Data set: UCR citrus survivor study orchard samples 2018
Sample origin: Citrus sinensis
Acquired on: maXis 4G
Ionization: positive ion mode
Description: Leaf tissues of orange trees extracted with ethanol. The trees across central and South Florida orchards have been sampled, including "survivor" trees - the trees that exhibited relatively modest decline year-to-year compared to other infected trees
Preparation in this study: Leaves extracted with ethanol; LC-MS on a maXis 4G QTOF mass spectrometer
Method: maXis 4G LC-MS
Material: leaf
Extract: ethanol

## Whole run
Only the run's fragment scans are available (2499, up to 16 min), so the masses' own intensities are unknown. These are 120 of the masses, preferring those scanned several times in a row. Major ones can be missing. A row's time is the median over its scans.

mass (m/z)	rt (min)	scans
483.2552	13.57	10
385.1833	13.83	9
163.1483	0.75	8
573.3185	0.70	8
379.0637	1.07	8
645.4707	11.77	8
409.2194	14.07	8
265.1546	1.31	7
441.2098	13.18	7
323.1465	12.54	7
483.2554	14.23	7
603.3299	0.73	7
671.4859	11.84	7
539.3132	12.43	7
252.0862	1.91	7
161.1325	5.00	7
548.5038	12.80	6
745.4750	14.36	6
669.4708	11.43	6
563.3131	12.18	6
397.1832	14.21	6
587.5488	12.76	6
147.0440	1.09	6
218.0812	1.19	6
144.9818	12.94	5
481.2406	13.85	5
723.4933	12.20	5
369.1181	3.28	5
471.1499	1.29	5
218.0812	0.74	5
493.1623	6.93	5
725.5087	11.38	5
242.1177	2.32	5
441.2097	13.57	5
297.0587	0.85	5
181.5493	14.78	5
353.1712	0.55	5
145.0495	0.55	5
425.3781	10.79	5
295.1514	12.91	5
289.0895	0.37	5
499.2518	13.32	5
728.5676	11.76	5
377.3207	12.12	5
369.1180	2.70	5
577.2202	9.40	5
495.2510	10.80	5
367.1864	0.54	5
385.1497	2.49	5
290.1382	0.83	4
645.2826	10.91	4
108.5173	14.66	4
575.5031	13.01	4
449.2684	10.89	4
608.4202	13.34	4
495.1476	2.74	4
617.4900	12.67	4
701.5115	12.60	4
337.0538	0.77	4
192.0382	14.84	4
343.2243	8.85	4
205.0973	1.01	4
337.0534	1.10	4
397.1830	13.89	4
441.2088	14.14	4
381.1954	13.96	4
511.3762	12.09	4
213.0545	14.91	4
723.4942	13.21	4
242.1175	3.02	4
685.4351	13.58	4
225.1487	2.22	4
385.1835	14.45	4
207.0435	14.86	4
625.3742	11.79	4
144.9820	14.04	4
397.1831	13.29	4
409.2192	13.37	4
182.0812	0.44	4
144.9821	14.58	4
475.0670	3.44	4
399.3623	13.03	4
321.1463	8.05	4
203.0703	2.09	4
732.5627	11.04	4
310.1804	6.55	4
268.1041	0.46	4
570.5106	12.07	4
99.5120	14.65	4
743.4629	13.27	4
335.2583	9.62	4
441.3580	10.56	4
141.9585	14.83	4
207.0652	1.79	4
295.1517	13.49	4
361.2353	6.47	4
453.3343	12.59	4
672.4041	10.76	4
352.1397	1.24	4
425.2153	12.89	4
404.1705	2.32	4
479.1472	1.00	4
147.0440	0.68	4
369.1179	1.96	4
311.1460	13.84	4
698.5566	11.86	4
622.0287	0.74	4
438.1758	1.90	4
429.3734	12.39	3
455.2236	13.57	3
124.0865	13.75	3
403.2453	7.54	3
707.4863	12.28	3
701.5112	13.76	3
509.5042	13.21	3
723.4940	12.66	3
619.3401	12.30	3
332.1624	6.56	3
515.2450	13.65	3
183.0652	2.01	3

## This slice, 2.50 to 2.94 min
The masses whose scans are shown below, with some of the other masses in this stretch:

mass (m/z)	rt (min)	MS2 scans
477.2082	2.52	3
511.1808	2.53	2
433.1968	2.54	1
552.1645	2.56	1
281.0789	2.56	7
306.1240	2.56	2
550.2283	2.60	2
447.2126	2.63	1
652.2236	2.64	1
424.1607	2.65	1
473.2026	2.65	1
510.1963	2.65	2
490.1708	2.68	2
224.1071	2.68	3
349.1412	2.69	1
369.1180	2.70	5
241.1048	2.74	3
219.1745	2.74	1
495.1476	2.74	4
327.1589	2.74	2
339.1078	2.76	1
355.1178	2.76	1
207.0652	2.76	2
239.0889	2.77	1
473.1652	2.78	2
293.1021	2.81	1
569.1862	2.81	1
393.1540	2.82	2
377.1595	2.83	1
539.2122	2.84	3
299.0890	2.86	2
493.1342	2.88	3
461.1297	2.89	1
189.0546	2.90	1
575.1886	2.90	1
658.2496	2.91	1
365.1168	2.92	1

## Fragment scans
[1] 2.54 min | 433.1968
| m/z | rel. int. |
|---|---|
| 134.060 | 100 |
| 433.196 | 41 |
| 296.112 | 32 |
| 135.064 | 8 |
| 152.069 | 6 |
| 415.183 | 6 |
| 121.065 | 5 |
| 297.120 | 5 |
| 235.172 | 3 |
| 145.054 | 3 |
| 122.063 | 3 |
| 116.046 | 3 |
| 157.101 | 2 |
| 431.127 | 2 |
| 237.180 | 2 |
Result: Ion C22H29N2O7+, likely [M+H]+ of C22H28N2O7; structure open. Likely class: Benzene and substituted derivatives.
Assigned peaks: 433.196: C22H29N2O7+ (precursor); 296.112: C14H18NO6+; 134.060: C8H8NO+; 121.065: C8H9O+
Candidates for C22H28N2O7 [M+H]+, with the chance of each: CNc1ccccc1C(=O)OCC1OC(Oc2ccc(CCN)cc2)C(O)C(O)C1O (in silico), p=0.19; none of these, p=0.81

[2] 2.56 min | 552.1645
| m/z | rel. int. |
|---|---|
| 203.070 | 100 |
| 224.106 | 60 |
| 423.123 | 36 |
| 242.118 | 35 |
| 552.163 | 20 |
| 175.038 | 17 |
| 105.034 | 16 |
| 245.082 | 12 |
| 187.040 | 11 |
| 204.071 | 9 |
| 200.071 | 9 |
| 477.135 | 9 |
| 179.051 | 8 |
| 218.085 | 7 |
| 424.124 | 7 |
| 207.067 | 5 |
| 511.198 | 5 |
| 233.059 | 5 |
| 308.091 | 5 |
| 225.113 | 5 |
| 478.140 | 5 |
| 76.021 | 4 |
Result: Ion C24H30N3O10S+, likely [M+H]+ of C24H29N3O10S; structure open.
Assigned peaks: 552.163: C24H30N3O10S+ (precursor); 423.123: C22H21N3O4S+•; 245.082: C9H15N3O3S+•; 242.118: C15H16NO2+; 203.070: C12H11O3+; 187.040: C6H9N3O2S+•; 179.051: C10H11OS+; 175.038: C10H7O3+; 105.034: C7H5O+; 76.021: C2H6NS+
Candidates for C24H29N3O10S [M+H]+, with the chance of each: CC1(C)Oc2ccc3ccc(=O)oc3c2C(SCC(NC(=O)CCC(N)C(=O)O)C(=O)NCC(=O)O)C1O (in silico), p=0.12; none of these, p=0.88

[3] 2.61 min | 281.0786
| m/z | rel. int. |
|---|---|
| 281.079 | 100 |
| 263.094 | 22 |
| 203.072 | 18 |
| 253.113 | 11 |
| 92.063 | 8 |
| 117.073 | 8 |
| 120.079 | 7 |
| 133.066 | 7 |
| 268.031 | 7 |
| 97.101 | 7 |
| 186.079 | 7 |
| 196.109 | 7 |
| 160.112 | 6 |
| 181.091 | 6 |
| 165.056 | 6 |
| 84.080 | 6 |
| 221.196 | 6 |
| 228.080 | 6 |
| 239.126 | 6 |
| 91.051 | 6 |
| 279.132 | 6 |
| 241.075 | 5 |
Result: Small ions: 97.101 C7H13+.

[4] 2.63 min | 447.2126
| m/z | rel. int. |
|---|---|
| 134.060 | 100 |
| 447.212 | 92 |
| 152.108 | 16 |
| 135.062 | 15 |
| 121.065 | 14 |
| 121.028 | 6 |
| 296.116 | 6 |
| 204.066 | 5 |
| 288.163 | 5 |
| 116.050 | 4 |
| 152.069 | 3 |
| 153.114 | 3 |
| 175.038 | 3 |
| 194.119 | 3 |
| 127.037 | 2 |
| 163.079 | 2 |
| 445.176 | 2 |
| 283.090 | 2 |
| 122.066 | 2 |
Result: Ion C23H31N2O7+, likely [M+H]+ of C23H30N2O7; structure open. Likely class: Benzene and substituted derivatives.
Assigned peaks: 447.212: C23H31N2O7+ (precursor); 204.066: C11H10NO3+; 152.108: C9H14NO+; 134.060: C8H8NO+; 121.065: C8H9O+; 121.028: C7H5O2+
Candidates for C23H30N2O7 [M+H]+, with the chance of each: CNCCc1ccc(OC2OC(COC(=O)c3ccccc3NC)C(O)C(O)C2O)cc1 (in silico), p=0.18; none of these, p=0.82

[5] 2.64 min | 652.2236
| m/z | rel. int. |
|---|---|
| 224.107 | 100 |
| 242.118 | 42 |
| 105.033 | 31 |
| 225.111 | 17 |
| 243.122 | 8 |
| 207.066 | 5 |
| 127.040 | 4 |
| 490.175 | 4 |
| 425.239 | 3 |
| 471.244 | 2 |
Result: Ion formula probably C30H38NO15+.
Assigned peaks: 224.107: C15H14NO+; 207.066: C11H11O4+; 127.040: C6H7O3+; 105.033: C7H5O+

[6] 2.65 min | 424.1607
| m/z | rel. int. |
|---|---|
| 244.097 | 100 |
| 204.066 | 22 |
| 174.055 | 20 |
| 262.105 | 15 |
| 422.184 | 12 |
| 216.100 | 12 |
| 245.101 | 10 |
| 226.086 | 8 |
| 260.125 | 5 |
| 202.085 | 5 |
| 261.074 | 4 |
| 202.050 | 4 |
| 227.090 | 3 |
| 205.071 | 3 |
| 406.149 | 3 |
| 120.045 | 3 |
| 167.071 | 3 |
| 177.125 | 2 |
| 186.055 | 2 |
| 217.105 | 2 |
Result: Ion C20H26NO9+, likely [M+H]+ of C20H25NO9; structure open.
Assigned peaks: 244.097: C14H14NO3+; 226.086: C14H12NO2+; 204.066: C11H10NO3+; 202.085: C12H12NO2+; 174.055: C10H8NO2+

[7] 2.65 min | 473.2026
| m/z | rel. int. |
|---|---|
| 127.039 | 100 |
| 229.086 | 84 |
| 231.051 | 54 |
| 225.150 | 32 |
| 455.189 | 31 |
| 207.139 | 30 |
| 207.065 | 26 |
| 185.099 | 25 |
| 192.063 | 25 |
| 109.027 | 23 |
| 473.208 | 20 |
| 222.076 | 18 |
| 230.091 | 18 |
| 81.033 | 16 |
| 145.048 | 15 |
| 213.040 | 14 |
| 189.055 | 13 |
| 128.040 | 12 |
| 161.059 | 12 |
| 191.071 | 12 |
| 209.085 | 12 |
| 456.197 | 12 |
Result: Ion formula C22H33O11+; adduct and structure open. This scan alone may not settle the call.
Assigned peaks: 456.197: C22H32O10+•; 455.189: C22H31O10+ (loss of H2O); 229.086: C14H13O3+; 213.040: C9H9O6+; 207.065: C11H11O4+; 191.071: C11H11O3+; 189.055: C11H9O3+; 161.059: C10H9O2+; 127.039: C6H7O3+; 81.033: C5H5O+

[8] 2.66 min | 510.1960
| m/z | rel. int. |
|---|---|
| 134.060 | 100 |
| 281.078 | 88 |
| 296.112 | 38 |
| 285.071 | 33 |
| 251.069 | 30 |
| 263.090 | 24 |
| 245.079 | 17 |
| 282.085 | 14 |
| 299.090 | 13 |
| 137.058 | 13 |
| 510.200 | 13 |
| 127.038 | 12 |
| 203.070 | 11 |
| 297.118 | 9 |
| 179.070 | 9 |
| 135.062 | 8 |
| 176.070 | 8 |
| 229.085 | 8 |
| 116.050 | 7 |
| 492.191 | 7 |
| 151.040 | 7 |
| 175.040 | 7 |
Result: Ion formula probably C24H32NO11+.

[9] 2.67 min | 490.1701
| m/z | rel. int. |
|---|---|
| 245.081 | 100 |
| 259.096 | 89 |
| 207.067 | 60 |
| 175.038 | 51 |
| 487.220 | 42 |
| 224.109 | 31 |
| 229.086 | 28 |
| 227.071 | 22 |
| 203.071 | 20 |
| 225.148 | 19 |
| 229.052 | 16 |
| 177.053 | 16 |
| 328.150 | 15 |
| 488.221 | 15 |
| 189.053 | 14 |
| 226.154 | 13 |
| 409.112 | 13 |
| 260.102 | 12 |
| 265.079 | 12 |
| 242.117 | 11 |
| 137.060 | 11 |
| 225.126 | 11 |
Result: Ion formula probably C24H28NO10+.
Assigned peaks: 409.112: C19H21O10+ (loss of C5H7N); 328.150: C16H24O7+•; 259.096: C15H15O4+; 245.081: C14H13O4+; 242.117: C15H16NO2+; 229.086: C14H13O3+; 225.148: C13H21O3+; 207.067: C14H9NO+•; 189.053: C11H9O3+; 175.038: C10H7O3+; 137.060: C8H9O2+

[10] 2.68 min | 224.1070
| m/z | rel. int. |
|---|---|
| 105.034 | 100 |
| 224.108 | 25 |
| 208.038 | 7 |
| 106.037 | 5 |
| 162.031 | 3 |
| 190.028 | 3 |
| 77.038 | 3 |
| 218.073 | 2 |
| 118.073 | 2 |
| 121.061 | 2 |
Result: Ion formula C15H14NO+; adduct and structure open. This scan alone may not settle the call.
Assigned peaks: 224.108: C15H14NO+ (precursor); 105.034: C7H5O+

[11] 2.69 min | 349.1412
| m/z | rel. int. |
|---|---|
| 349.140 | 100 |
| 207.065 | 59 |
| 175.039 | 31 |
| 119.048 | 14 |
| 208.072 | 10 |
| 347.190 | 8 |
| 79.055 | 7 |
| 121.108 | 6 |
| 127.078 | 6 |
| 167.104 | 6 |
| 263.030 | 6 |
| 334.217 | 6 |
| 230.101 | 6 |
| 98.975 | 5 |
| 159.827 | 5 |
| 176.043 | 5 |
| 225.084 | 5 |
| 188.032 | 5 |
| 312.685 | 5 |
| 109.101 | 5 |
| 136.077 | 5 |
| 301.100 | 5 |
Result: Ion formula probably C20H22NaO4+.
Assigned peaks: 349.140: C20H22NaO4+ (precursor); 208.072: C11H12O4+•; 207.065: C11H11O4+; 175.039: C10H7O3+; 167.104: C8H16NaO2+; 119.048: C8H7O+; 109.101: C8H13+; 79.055: C6H7+

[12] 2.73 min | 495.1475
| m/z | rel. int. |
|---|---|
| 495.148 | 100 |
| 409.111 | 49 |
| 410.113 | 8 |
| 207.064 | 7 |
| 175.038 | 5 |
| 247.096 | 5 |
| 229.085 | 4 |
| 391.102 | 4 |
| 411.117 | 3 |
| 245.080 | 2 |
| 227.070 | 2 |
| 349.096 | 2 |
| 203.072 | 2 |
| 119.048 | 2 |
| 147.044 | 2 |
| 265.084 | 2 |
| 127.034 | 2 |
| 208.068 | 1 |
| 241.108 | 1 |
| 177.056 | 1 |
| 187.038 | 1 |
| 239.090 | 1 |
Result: [M+Na]+ of C21H28O12; probably COc1cc(C=CC(=O)OCC2OC(OC(C)(C)C(=O)O)C(O)C(O)C2O)cc(OC)c1O or a near isomer. Likely class: Cinnamic acids and derivatives.
Assigned peaks: 495.148: C21H28NaO12+ (precursor); 409.111: C17H22NaO10+ (loss of C4H6O2); 391.102: C19H19O9+; 247.096: C14H15O4+; 229.085: C14H13O3+; 207.064: C11H11O4+; 175.038: C10H7O3+

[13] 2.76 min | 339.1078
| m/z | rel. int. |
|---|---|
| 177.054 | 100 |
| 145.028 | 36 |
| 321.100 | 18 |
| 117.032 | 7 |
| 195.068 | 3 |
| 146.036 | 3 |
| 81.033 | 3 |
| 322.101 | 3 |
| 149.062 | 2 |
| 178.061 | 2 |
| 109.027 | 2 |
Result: [M+H-H2O]+ of C16H20O9; a weak lead is HY-N2723, COc1cc(C=CC(=O)OCC2OC(O)C(O)C(O)C2O)ccc1O or something close to it. Likely class: Cinnamic acids and derivatives.
Assigned peaks: 177.054: C10H9O3+; 145.028: C9H5O2+; 117.032: C8H5O+
Candidates for C16H20O9 [M+H-H2O]+, with the chance of each: HY-N2723, COc1cc(C=CC(=O)OCC2OC(O)C(O)C(O)C2O)ccc1O, p=0.19; Feruloyl Hexoside, COc1cc(C=CC(=O)OC2OC(CO)C(O)C(O)C2O)ccc1O, p=0.14; none of these, p=0.67

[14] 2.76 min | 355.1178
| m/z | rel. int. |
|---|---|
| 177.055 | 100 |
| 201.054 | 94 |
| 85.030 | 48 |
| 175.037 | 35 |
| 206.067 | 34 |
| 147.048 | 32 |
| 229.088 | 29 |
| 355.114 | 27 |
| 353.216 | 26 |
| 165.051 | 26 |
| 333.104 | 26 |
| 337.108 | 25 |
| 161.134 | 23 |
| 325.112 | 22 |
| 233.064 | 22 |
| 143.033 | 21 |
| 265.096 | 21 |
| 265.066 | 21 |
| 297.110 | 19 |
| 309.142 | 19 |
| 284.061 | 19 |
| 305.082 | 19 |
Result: Unknown.

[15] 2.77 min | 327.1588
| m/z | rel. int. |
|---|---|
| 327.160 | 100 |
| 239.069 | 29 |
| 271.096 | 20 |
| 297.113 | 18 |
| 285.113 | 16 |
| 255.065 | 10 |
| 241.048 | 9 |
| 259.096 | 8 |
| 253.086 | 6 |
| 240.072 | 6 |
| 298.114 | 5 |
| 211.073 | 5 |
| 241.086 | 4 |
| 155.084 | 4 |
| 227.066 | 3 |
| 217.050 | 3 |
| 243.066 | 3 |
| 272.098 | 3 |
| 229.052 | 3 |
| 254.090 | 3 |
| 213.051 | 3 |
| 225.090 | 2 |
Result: Ion C20H23O4+, likely [M+H]+ of C20H22O4; structure open.

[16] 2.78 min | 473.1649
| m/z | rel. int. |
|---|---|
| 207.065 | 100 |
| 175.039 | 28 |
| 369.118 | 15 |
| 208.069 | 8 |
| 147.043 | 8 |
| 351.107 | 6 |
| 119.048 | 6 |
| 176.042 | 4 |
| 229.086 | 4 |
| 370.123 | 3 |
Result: Comes out with scan 12, and together they fit one molecule, C21H28O12, as [M+Na]+ there and [M+H]+ here. [M+H]+ of C21H28O12; a weak lead is COc1cc(C=CC(=O)OCC2OC(OC(C)(C)C(=O)O)C(O)C(O)C2O)cc(OC)c1O or something close to it. Likely class: Cinnamic acids and derivatives.
Assigned peaks: 369.118: C17H21O9+; 351.107: C17H19O8+; 207.065: C11H11O4+; 175.039: C10H7O3+; 147.043: C9H7O2+; 119.048: C8H7O+

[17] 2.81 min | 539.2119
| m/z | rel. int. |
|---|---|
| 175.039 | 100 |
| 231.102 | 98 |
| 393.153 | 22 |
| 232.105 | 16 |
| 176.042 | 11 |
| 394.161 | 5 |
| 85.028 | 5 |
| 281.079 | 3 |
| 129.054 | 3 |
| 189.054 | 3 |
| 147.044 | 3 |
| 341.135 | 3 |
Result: Ion C26H35O12+, likely [M+H]+ of C26H34O12; structure open. Likely class: Coumarins and derivatives.
Assigned peaks: 393.153: C20H25O8+; 231.102: C14H15O3+; 175.039: C10H7O3+; 85.028: C4H5O2+
Candidates for C26H34O12 [M+H]+, with the chance of each: CC(C)=CCc1c(OC2OC(COC3OC(C)C(O)C(O)C3O)C(O)C(O)C2O)ccc2ccc(=O)oc12 (in silico), p=0.18; none of these, p=0.82

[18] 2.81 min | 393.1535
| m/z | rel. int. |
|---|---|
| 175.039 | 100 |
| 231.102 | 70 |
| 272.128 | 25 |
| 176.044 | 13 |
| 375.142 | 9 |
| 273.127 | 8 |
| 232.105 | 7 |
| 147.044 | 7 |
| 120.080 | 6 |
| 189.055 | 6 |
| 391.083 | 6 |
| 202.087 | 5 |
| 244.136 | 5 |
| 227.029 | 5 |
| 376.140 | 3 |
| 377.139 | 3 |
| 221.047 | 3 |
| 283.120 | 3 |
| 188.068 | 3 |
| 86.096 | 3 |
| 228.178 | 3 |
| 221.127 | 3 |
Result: Ion formula probably C20H25O8+.
Assigned peaks: 375.142: C20H23O7+ (loss of H2O); 231.102: C14H15O3+; 189.055: C11H9O3+; 175.039: C10H7O3+; 147.044: C9H7O2+

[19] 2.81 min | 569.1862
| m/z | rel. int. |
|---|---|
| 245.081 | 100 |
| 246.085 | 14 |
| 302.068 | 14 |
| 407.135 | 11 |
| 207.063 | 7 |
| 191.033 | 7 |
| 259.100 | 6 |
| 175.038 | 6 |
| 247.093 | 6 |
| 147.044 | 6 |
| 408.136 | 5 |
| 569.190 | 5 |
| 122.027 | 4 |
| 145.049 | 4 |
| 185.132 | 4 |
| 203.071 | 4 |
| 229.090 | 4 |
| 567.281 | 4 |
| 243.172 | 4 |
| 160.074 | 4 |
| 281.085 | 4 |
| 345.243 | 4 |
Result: Ion C26H33O14+, likely [M+H]+ of C26H32O14; structure open.

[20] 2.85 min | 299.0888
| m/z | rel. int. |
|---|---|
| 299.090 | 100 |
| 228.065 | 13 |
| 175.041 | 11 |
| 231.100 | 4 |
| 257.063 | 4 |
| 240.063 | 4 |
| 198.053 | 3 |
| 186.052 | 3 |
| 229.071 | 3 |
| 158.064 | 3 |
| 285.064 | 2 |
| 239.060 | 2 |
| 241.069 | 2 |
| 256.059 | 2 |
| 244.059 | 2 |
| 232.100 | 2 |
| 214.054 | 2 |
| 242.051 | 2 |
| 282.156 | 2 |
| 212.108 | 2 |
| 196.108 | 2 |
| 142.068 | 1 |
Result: Ion formula probably C15H16NaO5+. This scan alone may not settle the call.

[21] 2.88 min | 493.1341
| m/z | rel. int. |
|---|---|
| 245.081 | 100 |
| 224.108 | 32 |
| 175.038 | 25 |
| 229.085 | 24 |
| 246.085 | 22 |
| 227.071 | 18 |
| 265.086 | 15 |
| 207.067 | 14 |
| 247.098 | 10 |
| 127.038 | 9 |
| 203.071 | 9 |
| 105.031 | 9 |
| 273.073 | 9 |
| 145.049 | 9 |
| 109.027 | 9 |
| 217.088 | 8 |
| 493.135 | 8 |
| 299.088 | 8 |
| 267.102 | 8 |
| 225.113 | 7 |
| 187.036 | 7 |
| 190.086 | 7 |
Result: Ion formula C23H25O12+; adduct and structure open.

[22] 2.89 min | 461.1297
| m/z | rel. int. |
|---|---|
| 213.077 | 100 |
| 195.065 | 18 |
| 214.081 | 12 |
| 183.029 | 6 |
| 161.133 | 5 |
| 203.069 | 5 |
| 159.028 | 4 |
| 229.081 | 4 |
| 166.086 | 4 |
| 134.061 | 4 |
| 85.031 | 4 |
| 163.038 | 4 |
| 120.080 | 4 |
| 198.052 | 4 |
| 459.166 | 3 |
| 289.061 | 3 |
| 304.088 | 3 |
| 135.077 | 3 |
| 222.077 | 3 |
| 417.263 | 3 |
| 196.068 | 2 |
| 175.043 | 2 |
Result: Ion formula probably C19H25O13+. This scan alone may not settle the call.

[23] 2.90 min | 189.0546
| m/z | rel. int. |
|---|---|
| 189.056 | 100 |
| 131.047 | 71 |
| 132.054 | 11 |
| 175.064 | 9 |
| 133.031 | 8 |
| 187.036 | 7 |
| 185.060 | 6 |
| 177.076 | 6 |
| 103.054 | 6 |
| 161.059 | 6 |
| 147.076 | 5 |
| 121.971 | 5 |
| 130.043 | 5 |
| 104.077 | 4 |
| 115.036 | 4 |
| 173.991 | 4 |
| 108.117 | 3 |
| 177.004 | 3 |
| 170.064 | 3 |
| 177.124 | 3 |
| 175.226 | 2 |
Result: Small ions: 103.054 C8H7+.

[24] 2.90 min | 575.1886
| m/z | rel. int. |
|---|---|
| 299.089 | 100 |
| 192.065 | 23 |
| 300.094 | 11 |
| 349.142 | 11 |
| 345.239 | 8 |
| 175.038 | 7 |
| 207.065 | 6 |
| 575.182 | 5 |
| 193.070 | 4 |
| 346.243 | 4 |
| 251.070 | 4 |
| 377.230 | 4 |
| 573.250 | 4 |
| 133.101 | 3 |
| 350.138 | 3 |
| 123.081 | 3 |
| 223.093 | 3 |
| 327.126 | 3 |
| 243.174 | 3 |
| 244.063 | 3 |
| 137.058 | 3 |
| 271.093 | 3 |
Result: Ion formula probably C30H32NaO10+. Likely class: Naphthopyrans.
Assigned peaks: 575.182: C30H32NaO10+ (precursor); 349.142: C22H21O4+; 299.089: C15H16NaO5+; 207.065: C11H11O4+; 175.038: C10H7O3+

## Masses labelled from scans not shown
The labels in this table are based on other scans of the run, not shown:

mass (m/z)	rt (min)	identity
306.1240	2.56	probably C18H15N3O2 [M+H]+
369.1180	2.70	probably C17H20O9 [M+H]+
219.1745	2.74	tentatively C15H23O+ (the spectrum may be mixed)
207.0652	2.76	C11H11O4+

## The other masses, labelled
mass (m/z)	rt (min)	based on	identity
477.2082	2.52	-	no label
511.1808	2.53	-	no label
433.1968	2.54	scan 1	probably C22H28N2O7 [M+H]+
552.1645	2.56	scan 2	probably C24H29N3O10S [M+H]+
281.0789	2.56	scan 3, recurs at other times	no label (perhaps background, or a peak's tail)
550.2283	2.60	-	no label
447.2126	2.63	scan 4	probably C23H30N2O7 [M+H]+
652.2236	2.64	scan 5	tentatively C30H38NO15+
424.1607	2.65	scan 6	probably C20H25NO9 [M+H]+
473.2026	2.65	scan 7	probably C22H33O11+
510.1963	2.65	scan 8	tentatively C24H32NO11+
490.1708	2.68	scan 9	tentatively C24H28NO10+
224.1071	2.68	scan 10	probably C15H14NO+
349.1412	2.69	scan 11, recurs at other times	tentatively C20H22NaO4+ (perhaps background, or a peak's tail)
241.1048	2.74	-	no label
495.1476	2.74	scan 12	likely COc1cc(C=CC(=O)OCC2OC(OC(C)(C)C(=O)O)C(O)C(O)C2O)cc(OC)c1O or an isomer, C21H28O12 [M+Na]+
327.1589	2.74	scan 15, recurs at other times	probably C20H22O4 [M+H]+ (perhaps background, or a peak's tail)
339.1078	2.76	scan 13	tentatively HY-N2723 or an isomer, C16H20O9 [M+H-H2O]+
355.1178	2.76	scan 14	no label
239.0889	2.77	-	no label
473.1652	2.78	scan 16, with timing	probably [M+H]+ of the molecule that gives 495.1476 (C21H28O12)
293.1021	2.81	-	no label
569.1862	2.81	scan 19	probably C26H32O14 [M+H]+
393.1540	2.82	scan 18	tentatively C20H25O8+
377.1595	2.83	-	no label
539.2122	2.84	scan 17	probably C26H34O12 [M+H]+
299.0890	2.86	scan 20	tentatively C15H16NaO5+
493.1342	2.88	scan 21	probably C23H25O12+
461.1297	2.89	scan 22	tentatively C19H25O13+
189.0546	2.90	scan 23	no label
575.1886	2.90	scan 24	tentatively C30H32NaO10+
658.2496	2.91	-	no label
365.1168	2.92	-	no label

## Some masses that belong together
- At 2.74 min, 2 masses probably come from one molecule, likely COc1cc(C=CC(=O)OCC2OC(OC(C)(C)C(=O)O)C(O)C(O)C2O)cc(OC)c1O or an isomer (C21H28O12): 495.1476 [M+Na]+ and 473.1652 [M+H]+.